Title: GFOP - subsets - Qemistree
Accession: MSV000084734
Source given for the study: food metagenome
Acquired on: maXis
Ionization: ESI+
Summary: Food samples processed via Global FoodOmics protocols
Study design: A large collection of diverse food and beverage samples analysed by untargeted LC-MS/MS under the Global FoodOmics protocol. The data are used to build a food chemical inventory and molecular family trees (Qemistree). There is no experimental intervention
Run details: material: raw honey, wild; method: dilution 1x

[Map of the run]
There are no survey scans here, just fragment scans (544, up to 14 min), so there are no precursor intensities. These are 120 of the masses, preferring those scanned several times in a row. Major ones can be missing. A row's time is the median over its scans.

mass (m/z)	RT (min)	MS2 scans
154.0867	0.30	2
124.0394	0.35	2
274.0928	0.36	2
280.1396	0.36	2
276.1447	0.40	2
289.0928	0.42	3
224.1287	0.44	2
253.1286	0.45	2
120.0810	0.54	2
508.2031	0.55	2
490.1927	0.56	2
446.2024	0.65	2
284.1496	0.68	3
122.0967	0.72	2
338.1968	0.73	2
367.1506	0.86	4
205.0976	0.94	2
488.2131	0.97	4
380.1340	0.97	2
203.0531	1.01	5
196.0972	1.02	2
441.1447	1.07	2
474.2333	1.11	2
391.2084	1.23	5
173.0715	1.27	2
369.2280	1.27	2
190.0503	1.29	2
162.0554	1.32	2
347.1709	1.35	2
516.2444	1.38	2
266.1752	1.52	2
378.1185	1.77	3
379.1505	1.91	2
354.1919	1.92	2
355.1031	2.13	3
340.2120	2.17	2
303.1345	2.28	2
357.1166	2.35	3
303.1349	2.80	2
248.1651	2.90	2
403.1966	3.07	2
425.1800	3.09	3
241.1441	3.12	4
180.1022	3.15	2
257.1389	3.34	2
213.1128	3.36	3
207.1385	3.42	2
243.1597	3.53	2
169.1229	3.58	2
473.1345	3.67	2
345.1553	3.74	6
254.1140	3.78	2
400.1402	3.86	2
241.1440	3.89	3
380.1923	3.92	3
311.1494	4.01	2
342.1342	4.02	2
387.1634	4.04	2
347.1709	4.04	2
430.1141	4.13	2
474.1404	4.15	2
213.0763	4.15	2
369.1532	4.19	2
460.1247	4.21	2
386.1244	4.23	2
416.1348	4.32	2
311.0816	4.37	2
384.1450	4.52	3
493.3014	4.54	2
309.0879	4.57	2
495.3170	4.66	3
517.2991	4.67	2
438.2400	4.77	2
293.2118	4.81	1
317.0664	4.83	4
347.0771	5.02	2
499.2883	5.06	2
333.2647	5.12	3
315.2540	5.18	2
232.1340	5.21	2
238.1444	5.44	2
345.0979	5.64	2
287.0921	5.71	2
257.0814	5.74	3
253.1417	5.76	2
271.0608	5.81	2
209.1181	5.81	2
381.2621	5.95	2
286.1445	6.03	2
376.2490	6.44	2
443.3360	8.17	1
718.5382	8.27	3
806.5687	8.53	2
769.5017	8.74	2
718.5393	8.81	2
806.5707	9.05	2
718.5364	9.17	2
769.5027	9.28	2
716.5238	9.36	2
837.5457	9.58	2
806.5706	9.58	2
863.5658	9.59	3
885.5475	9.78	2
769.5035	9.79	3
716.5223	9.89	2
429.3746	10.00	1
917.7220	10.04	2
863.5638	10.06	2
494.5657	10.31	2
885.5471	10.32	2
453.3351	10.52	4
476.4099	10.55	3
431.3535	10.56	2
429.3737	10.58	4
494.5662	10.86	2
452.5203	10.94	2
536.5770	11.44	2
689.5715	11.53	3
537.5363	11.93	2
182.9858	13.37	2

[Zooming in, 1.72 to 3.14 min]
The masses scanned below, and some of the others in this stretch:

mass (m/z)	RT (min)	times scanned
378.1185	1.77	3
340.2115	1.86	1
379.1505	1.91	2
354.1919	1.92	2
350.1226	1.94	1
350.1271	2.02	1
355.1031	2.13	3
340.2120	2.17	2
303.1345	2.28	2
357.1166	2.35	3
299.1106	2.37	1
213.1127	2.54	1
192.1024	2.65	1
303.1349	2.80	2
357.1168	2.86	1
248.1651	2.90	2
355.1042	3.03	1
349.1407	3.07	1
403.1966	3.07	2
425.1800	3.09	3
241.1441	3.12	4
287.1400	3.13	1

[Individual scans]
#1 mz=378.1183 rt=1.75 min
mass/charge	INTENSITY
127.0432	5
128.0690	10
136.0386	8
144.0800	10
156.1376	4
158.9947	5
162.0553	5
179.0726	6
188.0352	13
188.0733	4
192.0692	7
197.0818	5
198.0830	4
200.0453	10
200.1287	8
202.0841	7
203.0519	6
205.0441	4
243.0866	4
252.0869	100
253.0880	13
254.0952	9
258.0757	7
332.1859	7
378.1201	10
Tentative composition C18H20NO8+. A better scan would help confirm this.
Annotated peaks:
136.0386 C7H6NO2+
162.0553 C9H8NO2+
188.0352 C10H6NO3+ (C8H14O5 lost)
197.0818 C10H13O4+ (C8H7NO4 lost)
243.0866 C11H15O6+ (C7H5NO2 lost)
252.0869 C12H14NO5+ (C6H6O3 lost)
258.0757 C14H12NO4+ (C4H8O4 lost)
378.1201 precursor

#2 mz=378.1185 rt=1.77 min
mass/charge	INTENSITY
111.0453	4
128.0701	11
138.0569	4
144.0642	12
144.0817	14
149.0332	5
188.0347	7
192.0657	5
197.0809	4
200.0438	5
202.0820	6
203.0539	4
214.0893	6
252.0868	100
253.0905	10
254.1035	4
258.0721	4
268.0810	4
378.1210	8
Tentative composition C18H20NO8+. A better scan would help confirm this.
Annotated peaks:
111.0453 C6H7O2+
128.0701 C6H10NO2+
144.0817 C10H10N+
188.0347 C10H6NO3+ (C8H14O5 lost)
192.0657 C10H10NO3+ (C8H10O5 lost)
197.0809 C10H13O4+ (C8H7NO4 lost)
252.0868 C12H14NO5+ (C6H6O3 lost)
254.1035 C12H16NO5+ (C6H4O3 lost)
378.1210 precursor

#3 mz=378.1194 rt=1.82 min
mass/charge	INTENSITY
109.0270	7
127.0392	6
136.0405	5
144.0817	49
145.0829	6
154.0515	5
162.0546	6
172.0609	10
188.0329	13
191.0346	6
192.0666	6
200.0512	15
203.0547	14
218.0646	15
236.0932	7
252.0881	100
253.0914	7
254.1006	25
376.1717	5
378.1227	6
Tentative composition C18H20NO8+.
Annotated peaks:
127.0392 C6H7O3+
136.0405 C7H6NO2+
144.0817 C10H10N+
162.0546 C9H8NO2+
172.0609 C7H10NO4+
191.0346 C10H7O4+ (C8H13NO4 lost)
192.0666 C10H10NO3+ (C8H10O5 lost)
203.0547 C8H11O6+ (C10H9NO2 lost)
236.0932 C12H14NO4+ (C6H6O4 lost)
252.0881 C12H14NO5+ (C6H6O3 lost)
378.1227 precursor

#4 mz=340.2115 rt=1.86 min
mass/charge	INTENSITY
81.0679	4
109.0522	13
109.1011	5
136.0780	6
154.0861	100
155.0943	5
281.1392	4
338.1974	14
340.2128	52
Low-mass fragments fit 154.0861 C8H12NO2+. Candidate ion formulas, none certain: C18H30NO5+, score 0.39.

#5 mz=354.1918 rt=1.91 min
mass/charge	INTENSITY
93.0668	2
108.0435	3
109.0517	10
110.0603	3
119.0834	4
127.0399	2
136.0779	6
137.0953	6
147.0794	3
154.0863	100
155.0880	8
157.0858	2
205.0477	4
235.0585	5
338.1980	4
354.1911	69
Low-mass fragments fit 154.0863 C8H12NO2+. Candidate ion formulas, none certain: C18H28NO6+, score 0.45.

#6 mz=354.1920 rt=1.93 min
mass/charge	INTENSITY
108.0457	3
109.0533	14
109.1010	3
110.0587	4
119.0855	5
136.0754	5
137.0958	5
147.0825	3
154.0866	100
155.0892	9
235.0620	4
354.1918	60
Candidate ion formulas, none certain: C18H28NO6+, score 0.73. If C18H28NO6+: assigned ions: 154.0866 C8H12NO2+, 137.0958 C9H13O+, 119.0855 C9H11+.

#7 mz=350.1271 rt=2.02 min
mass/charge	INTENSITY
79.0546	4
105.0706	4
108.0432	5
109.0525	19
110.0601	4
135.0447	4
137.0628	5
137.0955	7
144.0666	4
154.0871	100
Tentative composition C17H21ClN3O3+.
Annotated peaks:
105.0706 C8H9+
109.0525 C3H10ClN2+
135.0447 C8H7O2+
137.0955 C9H13O+
154.0871 C8H12NO2+ (C9H9ClN2O lost)

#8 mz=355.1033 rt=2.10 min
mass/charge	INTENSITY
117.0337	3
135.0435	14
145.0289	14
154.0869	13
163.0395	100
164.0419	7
Chlorogenic Acid, C16H18O9, [M+H]+, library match (level 2). SMILES O=C(C=Cc1ccc(O)c(O)c1)OC1CC(O)(C(=O)O)CC(O)C1O The spectrum does not separate it from Cryptochlorogenic acid (O=C(C=Cc1ccc(O)c(O)c1)OC1C(O)CC(O)(C(=O)O)CC1O). Class: Organic oxygen compounds > Organooxygen compounds.
Annotated peaks:
117.0337 C8H5O+
135.0435 C8H7O2+
145.0289 C9H5O2+
163.0395 C9H7O3+ (C7H12O6 lost)

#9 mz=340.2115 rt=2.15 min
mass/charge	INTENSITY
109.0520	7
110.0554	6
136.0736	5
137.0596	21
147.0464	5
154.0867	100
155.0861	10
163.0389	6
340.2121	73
Low-mass fragments fit 155.0861 C12H11+, 154.0867 C8H12NO2+. Candidate ion formulas, none certain: C18H30NO5+, score 0.39.

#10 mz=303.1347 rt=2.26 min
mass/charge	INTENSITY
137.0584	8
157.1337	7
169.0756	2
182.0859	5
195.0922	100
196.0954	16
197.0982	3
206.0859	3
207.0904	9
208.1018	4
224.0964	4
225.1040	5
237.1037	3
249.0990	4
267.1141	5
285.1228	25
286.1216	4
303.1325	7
Tentatively Aspergillspin B, OCC(O)C(O)CC(O)c1nccc2c1[nH]c1ccccc12 (C16H18N2O4, [M+H]+). Class: Harmala alkaloids.
Structure candidates for C16H18N2O4 [M+H]+, most likely first:
Aspergillspin B, OCC(O)C(O)CC(O)c1nccc2c1[nH]c1ccccc12, p=0.63
other, p=0.37
Annotated peaks:
195.0922 C13H11N2+ (C3H8O4 lost)
267.1141 C16H15N2O2+ (2 H2O lost)
303.1325 precursor

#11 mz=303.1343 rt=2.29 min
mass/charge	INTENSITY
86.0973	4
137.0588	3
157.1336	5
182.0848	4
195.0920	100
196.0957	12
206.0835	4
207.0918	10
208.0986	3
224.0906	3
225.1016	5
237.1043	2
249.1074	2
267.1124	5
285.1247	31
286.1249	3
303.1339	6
Tentatively Aspergillspin B, OCC(O)C(O)CC(O)c1nccc2c1[nH]c1ccccc12 (C16H18N2O4, [M+H]+). Class: Harmala alkaloids.
Structure candidates for C16H18N2O4 [M+H]+, most likely first:
Aspergillspin B, OCC(O)C(O)CC(O)c1nccc2c1[nH]c1ccccc12, p=0.63
other, p=0.37
Annotated peaks:
86.0973 C5H12N+
195.0920 C13H11N2+ (C3H8O4 lost)
207.0918 C14H11N2+
267.1124 C16H15N2O2+ (2 H2O lost)
285.1247 C16H17N2O3+ (H2O lost)
303.1339 precursor

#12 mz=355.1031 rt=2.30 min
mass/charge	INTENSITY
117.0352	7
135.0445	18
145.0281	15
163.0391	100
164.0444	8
Putatively Chlorogenic Acid (C16H18O9, [M+H]+): O=C(C=Cc1ccc(O)c(O)c1)OC1CC(O)(C(=O)O)CC(O)C1O Ambiguous: Cryptochlorogenic acid (O=C(C=Cc1ccc(O)c(O)c1)OC1C(O)CC(O)(C(=O)O)CC1O) fits too. Belongs to Organic oxygen compounds / Organooxygen compounds.
Annotated peaks:
135.0445 C8H7O2+
145.0281 C9H5O2+
163.0391 C9H7O3+ (C7H12O6 lost)

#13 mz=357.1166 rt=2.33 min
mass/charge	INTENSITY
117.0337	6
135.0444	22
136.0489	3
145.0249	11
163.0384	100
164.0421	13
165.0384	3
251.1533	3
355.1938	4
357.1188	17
Unassigned.

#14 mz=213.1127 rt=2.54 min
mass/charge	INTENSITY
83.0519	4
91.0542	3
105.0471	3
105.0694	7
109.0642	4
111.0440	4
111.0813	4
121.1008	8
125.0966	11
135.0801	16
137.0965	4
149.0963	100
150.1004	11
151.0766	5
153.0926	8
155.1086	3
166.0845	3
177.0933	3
C11H17O4+; most likely C11H16O4 as [M+H]+. No structure assigned.
Annotated peaks:
105.0694 C8H9+ (C3H8O4 lost)
121.1008 C9H13+ (C2H4O4 lost)
125.0966 C8H13O+ (C3H4O3 lost)
135.0801 C9H11O+ (C2H6O3 lost)
137.0965 C9H13O+ (C2H4O3 lost)
149.0963 C10H13O+ (CH2O2 + H2O lost)
151.0766 C9H11O2+ (C2H6O2 lost)

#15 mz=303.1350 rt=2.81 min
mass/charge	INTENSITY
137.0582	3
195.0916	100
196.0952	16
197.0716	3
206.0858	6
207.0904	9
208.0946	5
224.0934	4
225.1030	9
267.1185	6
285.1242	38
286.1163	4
Tentatively Aspergillspin B, OCC(O)C(O)CC(O)c1nccc2c1[nH]c1ccccc12 (C16H18N2O4, [M+H]+). Class: Harmala alkaloids.
Structure candidates for C16H18N2O4 [M+H]+, most likely first:
Aspergillspin B, OCC(O)C(O)CC(O)c1nccc2c1[nH]c1ccccc12, p=0.63
other, p=0.37
Annotated peaks:
195.0916 C13H11N2+ (C3H8O4 lost)
225.1030 C14H13N2O+ (C2H6O3 lost)
285.1242 C16H17N2O3+ (H2O lost)

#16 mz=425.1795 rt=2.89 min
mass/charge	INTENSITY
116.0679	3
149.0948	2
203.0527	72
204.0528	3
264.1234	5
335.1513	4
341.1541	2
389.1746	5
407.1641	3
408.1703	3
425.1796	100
Tentative composition C19H30NaO9+.
Annotated peaks:
203.0527 C6H12NaO6+
425.1796 precursor

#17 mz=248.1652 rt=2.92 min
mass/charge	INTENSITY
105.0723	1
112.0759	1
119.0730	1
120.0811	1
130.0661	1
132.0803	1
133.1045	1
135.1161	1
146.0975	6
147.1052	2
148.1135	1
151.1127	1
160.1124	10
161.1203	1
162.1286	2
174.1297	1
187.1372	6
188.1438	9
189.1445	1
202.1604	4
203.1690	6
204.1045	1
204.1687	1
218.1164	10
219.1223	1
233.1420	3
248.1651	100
C15H22NO2+; most likely C15H21NO2 as [M+H]+. No structure assigned.
Annotated peaks:
112.0759 C6H10NO+ (C9H12O lost)
120.0811 C8H10N+ (C7H12O2 lost)
130.0661 C9H8N+ (C6H14O2 lost)
132.0803 C9H10N+ (C6H12O2 lost)
135.1161 C10H15+ (C5H7NO2 lost)
146.0975 C10H12N+ (C5H10O2 lost)
147.1052 C10H13N+•
151.1127 C10H15O+ (C5H7NO lost)
160.1124 C11H14N+ (C4H8O2 lost)
161.1203 C11H15N+•
162.1286 C11H16N+ (C4H6O2 lost)
188.1438 C13H18N+ (C2H4O2 lost)
202.1604 C14H20N+ (CH2O2 lost)
233.1420 C14H19NO2+•
248.1651 precursor

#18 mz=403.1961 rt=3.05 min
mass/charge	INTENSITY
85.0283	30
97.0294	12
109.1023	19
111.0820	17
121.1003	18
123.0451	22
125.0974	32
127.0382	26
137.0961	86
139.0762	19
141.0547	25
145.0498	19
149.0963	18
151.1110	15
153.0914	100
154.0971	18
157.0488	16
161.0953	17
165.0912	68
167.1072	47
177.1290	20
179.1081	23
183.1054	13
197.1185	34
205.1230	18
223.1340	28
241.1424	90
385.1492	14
C19H31O9+; most likely C19H30O9 as [M+H]+. No structure assigned.
Annotated peaks:
85.0283 C4H5O2+
97.0294 C5H5O2+
109.1023 C8H13+
123.0451 C7H7O2+
137.0961 C9H13O+
139.0762 C8H11O2+
141.0547 C7H9O3+
145.0498 C6H9O4+
149.0963 C10H13O+
153.0914 C9H13O2+
165.0912 C10H13O2+
167.1072 C10H15O2+
197.1185 C11H17O3+
205.1230 C13H17O2+ (C6H14O7 lost)
223.1340 C13H19O3+ (C6H12O6 lost)

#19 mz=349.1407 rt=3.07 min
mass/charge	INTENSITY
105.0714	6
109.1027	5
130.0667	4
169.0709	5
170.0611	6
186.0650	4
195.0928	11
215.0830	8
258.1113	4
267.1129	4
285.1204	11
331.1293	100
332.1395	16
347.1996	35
Tentative composition C17H21N2O6+. A better scan would help confirm this.
Annotated peaks:
169.0709 C5H13O6+ (C12H8N2 lost)
170.0611 C11H8NO+ (C6H13NO5 lost)
195.0928 C13H11N2+ (C4H10O6 lost)
267.1129 C16H15N2O2+
285.1204 C13H19NO6+•
331.1293 C17H19N2O5+ (H2O lost)

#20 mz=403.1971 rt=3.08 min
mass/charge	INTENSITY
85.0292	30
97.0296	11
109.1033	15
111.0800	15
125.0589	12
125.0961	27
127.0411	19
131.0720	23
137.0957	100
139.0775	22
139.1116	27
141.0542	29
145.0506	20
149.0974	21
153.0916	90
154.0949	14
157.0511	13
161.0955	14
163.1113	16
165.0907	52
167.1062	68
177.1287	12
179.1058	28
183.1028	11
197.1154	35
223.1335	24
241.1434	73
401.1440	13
C19H31O9+; most likely C19H30O9 as [M+H]+. No structure assigned.
Annotated peaks:
85.0292 C4H5O2+
111.0800 C7H11O+
125.0961 C8H13O+
137.0957 C9H13O+
139.1116 C9H15O+
141.0542 C7H9O3+
145.0506 C6H9O4+
153.0916 C9H13O2+
161.0955 C11H13O+
163.1113 C11H15O+
165.0907 C10H13O2+
167.1062 C10H15O2+
177.1287 C12H17O+
183.1028 C10H15O3+
223.1335 C13H19O3+ (C6H12O6 lost)
241.1434 C13H21O4+ (C6H10O5 lost)

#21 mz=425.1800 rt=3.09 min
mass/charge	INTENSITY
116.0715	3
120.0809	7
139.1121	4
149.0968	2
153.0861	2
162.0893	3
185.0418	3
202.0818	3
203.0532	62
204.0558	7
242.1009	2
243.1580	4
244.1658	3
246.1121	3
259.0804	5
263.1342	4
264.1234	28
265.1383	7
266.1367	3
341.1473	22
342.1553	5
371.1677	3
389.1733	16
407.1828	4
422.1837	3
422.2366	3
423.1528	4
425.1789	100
Comes out with scan 18, and the two masses fit one molecule, C19H30O9, as [M+H]+ there and [M+Na]+ here. Going by this scan only: Low-mass fragments fit 139.1121 C9H15O+, 120.0809 C8H10N+.

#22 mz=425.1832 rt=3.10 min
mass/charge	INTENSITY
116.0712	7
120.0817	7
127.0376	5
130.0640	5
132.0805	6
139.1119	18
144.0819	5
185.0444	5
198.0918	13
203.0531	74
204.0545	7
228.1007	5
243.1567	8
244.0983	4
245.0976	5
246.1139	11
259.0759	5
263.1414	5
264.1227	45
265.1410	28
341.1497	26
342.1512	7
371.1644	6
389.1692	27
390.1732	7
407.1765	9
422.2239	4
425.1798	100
Elutes with scan 18, and together they fit one molecule, C19H30O9, as [M+H]+ there and [M+Na]+ here. Going by this scan only: Low-mass fragments fit 139.1119 C9H15O+, 132.0805 C9H10N+, 116.0712 C5H10NO2+.

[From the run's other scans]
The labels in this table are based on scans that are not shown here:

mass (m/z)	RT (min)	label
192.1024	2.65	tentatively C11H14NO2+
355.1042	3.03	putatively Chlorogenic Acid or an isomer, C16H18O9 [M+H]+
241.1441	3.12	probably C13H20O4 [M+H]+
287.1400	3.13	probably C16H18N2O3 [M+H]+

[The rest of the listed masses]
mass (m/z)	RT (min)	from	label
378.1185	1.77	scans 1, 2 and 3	tentatively C18H20NO8+
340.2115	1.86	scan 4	unknown
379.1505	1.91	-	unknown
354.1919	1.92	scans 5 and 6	unknown
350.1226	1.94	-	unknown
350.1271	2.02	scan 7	tentatively C17H21ClN3O3+
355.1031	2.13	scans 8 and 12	putatively Chlorogenic Acid or an isomer, C16H18O9 [M+H]+
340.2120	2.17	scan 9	unknown
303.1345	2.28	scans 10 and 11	tentatively Aspergillspin B, C16H18N2O4 [M+H]+
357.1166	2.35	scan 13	unknown
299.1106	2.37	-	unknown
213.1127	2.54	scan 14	probably C11H16O4 [M+H]+
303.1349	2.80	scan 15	tentatively Aspergillspin B, C16H18N2O4 [M+H]+
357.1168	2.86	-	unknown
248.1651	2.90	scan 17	probably C15H21NO2 [M+H]+
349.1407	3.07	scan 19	tentatively C17H21N2O6+
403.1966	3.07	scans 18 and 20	probably C19H30O9 [M+H]+
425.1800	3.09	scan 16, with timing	probably [M+Na]+ of the molecule that gives 403.1966 (C19H30O9)

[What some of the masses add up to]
- At 3.07 min, 2 masses probably come from one molecule, C19H30O9: 403.1966 [M+H]+ and 425.1800 [M+Na]+.